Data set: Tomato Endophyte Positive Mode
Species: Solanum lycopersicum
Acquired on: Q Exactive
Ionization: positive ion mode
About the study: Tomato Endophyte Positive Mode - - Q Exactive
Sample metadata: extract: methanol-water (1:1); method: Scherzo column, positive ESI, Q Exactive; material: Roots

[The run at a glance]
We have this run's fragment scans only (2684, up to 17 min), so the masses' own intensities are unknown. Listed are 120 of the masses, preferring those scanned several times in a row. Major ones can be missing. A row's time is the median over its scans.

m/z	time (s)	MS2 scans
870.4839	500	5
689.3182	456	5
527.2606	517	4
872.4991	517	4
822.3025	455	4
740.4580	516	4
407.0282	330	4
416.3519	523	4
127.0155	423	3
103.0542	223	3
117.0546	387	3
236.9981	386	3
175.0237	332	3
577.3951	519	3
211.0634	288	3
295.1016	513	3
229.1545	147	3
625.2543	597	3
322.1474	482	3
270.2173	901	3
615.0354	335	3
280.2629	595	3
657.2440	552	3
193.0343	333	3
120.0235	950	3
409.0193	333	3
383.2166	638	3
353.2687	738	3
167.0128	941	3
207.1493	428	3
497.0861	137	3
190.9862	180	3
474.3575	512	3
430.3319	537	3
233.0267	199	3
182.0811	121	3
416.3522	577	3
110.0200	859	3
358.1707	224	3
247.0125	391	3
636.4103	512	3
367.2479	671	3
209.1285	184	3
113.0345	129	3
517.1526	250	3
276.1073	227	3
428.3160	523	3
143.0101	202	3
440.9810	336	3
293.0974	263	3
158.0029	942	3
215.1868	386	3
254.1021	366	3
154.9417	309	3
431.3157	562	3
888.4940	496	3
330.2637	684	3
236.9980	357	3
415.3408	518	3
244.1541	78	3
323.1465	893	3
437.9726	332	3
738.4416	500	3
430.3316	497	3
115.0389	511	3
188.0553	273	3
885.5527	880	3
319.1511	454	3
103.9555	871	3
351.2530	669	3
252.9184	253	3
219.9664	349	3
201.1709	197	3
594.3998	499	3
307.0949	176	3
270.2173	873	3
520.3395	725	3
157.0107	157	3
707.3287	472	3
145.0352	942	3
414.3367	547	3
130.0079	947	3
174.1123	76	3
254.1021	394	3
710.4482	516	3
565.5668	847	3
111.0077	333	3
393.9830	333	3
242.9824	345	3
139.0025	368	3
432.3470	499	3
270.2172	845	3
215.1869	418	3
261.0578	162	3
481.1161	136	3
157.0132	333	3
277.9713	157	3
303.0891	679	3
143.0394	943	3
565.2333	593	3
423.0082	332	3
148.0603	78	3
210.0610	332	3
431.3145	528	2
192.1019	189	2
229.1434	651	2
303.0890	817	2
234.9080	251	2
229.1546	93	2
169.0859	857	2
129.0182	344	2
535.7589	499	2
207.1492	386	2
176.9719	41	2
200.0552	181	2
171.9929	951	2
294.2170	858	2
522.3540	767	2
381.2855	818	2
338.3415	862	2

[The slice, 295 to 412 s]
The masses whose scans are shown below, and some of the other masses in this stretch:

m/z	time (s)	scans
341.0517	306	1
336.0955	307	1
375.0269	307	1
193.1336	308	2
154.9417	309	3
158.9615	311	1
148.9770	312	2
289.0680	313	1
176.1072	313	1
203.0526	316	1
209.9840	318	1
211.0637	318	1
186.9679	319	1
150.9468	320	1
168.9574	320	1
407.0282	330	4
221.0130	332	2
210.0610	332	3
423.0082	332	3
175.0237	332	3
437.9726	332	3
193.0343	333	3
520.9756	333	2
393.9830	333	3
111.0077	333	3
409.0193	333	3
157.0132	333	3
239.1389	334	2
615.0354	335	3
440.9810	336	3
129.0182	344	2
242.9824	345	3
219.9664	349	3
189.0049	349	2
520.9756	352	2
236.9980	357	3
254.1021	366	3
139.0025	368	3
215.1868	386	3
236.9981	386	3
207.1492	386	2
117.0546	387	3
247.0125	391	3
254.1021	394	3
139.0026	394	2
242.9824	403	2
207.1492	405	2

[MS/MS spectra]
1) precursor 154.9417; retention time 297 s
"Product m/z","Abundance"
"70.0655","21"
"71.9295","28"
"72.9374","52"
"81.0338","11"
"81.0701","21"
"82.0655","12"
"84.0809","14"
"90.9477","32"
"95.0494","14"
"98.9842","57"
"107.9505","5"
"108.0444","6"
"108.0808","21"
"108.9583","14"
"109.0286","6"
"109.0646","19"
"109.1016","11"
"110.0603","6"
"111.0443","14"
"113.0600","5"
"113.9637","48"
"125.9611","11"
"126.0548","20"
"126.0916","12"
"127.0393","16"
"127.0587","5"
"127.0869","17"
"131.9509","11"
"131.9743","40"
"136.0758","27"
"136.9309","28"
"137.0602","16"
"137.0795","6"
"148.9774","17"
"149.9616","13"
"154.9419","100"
Precursor loses H2O to 136.9309.

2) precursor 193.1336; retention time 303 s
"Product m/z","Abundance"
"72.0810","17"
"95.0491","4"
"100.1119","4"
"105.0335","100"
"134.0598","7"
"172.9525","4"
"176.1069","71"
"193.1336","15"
[M+H]+ of C11H16N2O; best candidate, uncertain: Aminobutyl benzamide, NCCCCNC(=O)c1ccccc1. Confidence 0.68. Class: Benzene and substituted derivatives.
Chance of each structure for C11H16N2O [M+H]+: Aminobutyl benzamide, NCCCCNC(=O)c1ccccc1 (0.68); something else (0.32)
Annotated peaks: 72.0810: C4H10N+ (loss of C7H7NO); 95.0491: C6H7O+ (loss of C5H10N2); 100.1119: C6H14N+ (loss of C5H3NO); 105.0335: C7H5O+ (loss of C4H12N2); 134.0598: C8H8NO+ (loss of C3H9N); 176.1069: C11H14NO+ (loss of NH3); 193.1336: precursor

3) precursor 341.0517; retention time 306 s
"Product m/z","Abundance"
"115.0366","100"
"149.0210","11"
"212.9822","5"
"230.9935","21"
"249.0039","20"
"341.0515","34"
Likely O=S(=O)(O)CC1OC(OCC(O)CO)C(O)C(O)C1O or a close isomer (C9H18O10S, [M+Na]+). Confidence 0.71. Class: Glycerolipids.
Annotated peaks: 115.0366: C3H8NaO3+; 249.0039: C6H10NaO7S+ (loss of C3H8O3); 341.0515: precursor

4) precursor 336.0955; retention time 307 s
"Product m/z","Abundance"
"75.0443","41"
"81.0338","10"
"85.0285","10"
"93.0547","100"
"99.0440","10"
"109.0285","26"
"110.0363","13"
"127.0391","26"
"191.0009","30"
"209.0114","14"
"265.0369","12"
Comes out with scan 3, and the two masses fit one molecule, C9H18O10S, as [M+Na]+ there and [M+NH4]+ here. Tentatively O=S(=O)(O)CC1OC(OCC(O)CO)C(O)C(O)C1O or a related isomer (C9H18O10S, [M+NH4]+). Confidence 0.68. Class: Glycerolipids.
Annotated peaks: 75.0443: C3H7O2+; 81.0338: C5H5O+; 85.0285: C4H5O2+; 93.0547: C3H9O3+; 99.0440: C5H7O2+; 109.0285: C6H5O2+; 110.0363: C6H6O2+•; 127.0391: C6H7O3+; 191.0009: C6H7O5S+; 209.0114: C6H9O6S+; 265.0369: C9H13O7S+

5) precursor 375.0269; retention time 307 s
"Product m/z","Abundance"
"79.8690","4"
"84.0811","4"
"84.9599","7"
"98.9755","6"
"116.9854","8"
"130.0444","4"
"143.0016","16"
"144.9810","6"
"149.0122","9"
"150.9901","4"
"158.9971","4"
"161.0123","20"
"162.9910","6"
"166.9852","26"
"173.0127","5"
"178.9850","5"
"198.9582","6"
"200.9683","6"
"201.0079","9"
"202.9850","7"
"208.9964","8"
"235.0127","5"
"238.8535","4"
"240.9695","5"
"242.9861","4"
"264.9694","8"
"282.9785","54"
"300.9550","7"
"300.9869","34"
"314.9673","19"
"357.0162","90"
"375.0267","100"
Likely metal adduct ion. Confidence 0.81.

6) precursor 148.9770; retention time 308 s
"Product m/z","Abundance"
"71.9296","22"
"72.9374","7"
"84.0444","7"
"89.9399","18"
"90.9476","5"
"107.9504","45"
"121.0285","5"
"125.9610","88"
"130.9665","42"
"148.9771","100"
Likely iron adduct ion: FeC2H7NO3+. Confidence 0.97.

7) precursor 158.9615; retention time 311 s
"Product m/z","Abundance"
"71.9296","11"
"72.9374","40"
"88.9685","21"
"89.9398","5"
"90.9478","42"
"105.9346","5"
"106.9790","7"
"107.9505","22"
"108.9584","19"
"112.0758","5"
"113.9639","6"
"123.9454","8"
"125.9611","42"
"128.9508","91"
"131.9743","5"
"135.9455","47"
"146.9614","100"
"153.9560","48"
Likely salt cluster ion. Confidence 0.80.

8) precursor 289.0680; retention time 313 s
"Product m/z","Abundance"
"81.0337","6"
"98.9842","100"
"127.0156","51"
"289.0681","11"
Likely formula C8H17O9P ([M+H]+, ion C8H18O9P+). Confidence 0.77.
Chance of each structure for C8H17O9P [M+H]+: ethyl (2,3,4,5,6-pentahydroxycyclohexyl) hydrogen phosphate, CCOP(=O)(O)OC1C(O)C(O)C(O)C(O)C1O (0.46); something else (0.54)
Annotated peaks: 81.0337: C5H5O+; 98.9842: H4O4P+ (loss of C8H14O5); 127.0156: C2H8O4P+ (loss of C6H10O5); 289.0681: precursor

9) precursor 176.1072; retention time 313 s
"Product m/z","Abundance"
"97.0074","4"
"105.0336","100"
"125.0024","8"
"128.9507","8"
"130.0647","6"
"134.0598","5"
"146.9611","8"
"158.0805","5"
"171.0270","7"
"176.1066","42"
Best ion formula, uncertain: C11H14NO+. Confidence 0.86.
Annotated peaks: 105.0336: C7H5O+ (loss of C4H9N); 130.0647: C9H8N+ (loss of C2H6O); 134.0598: C8H8NO+ (loss of C3H6); 176.1066: precursor

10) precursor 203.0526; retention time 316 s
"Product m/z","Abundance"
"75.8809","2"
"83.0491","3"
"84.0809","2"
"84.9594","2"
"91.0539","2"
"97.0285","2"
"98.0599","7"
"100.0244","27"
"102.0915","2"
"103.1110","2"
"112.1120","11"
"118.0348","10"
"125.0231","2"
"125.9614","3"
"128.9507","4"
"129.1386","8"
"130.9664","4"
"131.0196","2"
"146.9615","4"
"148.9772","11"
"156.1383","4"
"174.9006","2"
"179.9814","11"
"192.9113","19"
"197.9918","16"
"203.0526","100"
Best ion formula, uncertain: C6H12NaO6+. Another ion of the same compound would help confirm this.

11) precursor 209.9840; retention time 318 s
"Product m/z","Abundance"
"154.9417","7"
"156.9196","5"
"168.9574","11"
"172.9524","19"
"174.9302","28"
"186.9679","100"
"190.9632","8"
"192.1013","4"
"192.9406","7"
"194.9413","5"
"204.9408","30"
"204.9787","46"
Likely inorganic or metal-containing ion. Confidence 0.80.

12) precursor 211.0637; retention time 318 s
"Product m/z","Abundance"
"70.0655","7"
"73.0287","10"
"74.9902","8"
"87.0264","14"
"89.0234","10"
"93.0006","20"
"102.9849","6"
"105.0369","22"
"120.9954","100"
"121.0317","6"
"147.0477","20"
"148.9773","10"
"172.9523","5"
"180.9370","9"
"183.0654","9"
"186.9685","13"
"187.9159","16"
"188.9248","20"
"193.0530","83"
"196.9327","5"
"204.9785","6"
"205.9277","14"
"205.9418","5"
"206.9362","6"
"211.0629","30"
Likely formula C7H14O5S ([M+H]+, ion C7H15O5S+). Confidence 0.88.
Annotated peaks: 73.0287: C3H5O2+ (loss of C4H10O3S); 74.9902: C2H3OS+ (loss of C5H12O4); 87.0264: C4H7S+ (loss of C3H8O5); 89.0234: C3H5O3+ (loss of C4H10O2S); 93.0006: C2H5O2S+ (loss of C5H10O3); 102.9849: C3H3O2S+; 105.0369: C4H9OS+ (loss of C3H6O4); 120.9954: C3H5O3S+ (loss of C4H10O2); 121.0317: C4H9O2S+ (loss of C3H6O3); 147.0477: C6H11O2S+ (loss of CH2O2 + H2O); 193.0530: C7H13O4S+ (loss of H2O); 211.0629: precursor

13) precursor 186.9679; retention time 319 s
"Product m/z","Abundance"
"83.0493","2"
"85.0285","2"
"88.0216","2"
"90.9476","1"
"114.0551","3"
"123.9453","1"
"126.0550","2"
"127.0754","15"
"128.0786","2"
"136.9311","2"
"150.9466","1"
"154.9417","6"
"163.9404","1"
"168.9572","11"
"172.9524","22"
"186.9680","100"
Likely inorganic or metal-containing ion. This scan alone may not settle the call. Confidence 0.78.

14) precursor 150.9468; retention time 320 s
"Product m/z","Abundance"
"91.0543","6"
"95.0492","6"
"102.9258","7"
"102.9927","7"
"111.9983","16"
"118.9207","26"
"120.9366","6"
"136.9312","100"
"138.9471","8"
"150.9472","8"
Precursor loses CH4O to 118.9207.

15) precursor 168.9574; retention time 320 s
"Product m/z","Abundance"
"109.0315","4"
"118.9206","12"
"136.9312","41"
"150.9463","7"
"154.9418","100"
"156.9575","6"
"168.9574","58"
Likely metal adduct ion. Confidence 0.84.

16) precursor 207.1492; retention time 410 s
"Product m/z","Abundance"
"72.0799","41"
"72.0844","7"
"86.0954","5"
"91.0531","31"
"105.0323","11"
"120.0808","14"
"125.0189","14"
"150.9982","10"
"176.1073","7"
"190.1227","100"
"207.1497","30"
Likely formula C12H18N2O ([M+H]+, ion C12H19N2O+). Confidence 0.92. Class: Benzene and substituted derivatives. This scan alone may not settle the call.
Chance of each structure for C12H18N2O [M+H]+: N-(5-aminopentyl)benzamide, NCCCCCNC(=O)c1ccccc1 (0.07); CNCCCCN=C(O)c1ccccc1 (in silico) (0.03); something else (0.90)
Annotated peaks: 72.0799: C4H10N+ (loss of C8H9NO); 120.0808: C8H10N+ (loss of C4H9NO); 176.1073: C11H14NO+ (loss of CH5N); 190.1227: C12H16NO+ (loss of NH3); 207.1497: precursor

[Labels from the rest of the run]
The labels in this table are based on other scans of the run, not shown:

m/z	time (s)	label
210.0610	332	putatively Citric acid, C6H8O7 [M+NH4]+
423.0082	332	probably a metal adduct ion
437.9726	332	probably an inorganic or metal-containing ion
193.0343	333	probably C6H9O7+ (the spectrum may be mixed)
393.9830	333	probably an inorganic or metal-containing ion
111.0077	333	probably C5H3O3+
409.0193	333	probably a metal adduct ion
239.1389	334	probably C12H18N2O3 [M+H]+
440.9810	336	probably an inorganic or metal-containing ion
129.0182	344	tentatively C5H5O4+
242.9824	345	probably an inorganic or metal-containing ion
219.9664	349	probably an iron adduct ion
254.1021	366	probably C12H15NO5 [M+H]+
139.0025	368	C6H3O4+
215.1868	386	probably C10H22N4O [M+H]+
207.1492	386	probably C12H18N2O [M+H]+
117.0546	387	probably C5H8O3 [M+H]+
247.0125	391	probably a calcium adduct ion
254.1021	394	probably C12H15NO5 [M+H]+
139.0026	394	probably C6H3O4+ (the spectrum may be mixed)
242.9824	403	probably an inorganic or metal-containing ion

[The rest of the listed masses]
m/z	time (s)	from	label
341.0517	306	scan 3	likely O=S(=O)(O)CC1OC(OCC(O)CO)C(O)C(O)C1O or an isomer, C9H18O10S [M+Na]+
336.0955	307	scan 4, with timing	probably [M+NH4]+ of the molecule that gives 341.0517 (likely O=S(=O)(O)CC1OC(OCC(O)CO)C(O)C(O)C1O or an isomer)
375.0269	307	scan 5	probably a metal adduct ion
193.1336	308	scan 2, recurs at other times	tentatively Aminobutyl benzamide, C11H16N2O [M+H]+ (perhaps background, or a peak's tail)
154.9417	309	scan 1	unlabelled
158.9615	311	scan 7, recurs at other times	probably a salt cluster ion (perhaps background, or a peak's tail)
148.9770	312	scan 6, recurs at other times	probably an iron adduct ion (perhaps background, or a peak's tail)
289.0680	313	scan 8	probably C8H17O9P [M+H]+
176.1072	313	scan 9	tentatively C11H14NO+
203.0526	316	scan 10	tentatively C6H12NaO6+
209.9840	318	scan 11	probably an inorganic or metal-containing ion
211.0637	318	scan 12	probably C7H14O5S [M+H]+
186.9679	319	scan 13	probably an inorganic or metal-containing ion
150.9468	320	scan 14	unlabelled
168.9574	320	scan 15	probably a metal adduct ion
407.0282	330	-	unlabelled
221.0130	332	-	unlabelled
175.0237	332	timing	probably [M+H-H2O]+ of the molecule that gives 210.0610 (putatively Citric acid)
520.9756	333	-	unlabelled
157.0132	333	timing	probably [M+H-2H2O]+ of the molecule that gives 210.0610 (putatively Citric acid)
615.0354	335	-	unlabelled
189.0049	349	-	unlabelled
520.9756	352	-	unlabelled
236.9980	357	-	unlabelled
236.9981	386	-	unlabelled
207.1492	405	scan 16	probably C12H18N2O [M+H]+

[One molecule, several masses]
- At 306 s, 2 masses probably come from one molecule, likely O=S(=O)(O)CC1OC(OCC(O)CO)C(O)C(O)C1O or an isomer (C9H18O10S): 341.0517 [M+Na]+ and 336.0955 [M+NH4]+.
- At 332 s, 3 masses probably come from one molecule, putatively Citric acid (C6H8O7): 210.0610 [M+NH4]+, 175.0237 [M+H-H2O]+ and 157.0132 [M+H-2H2O]+.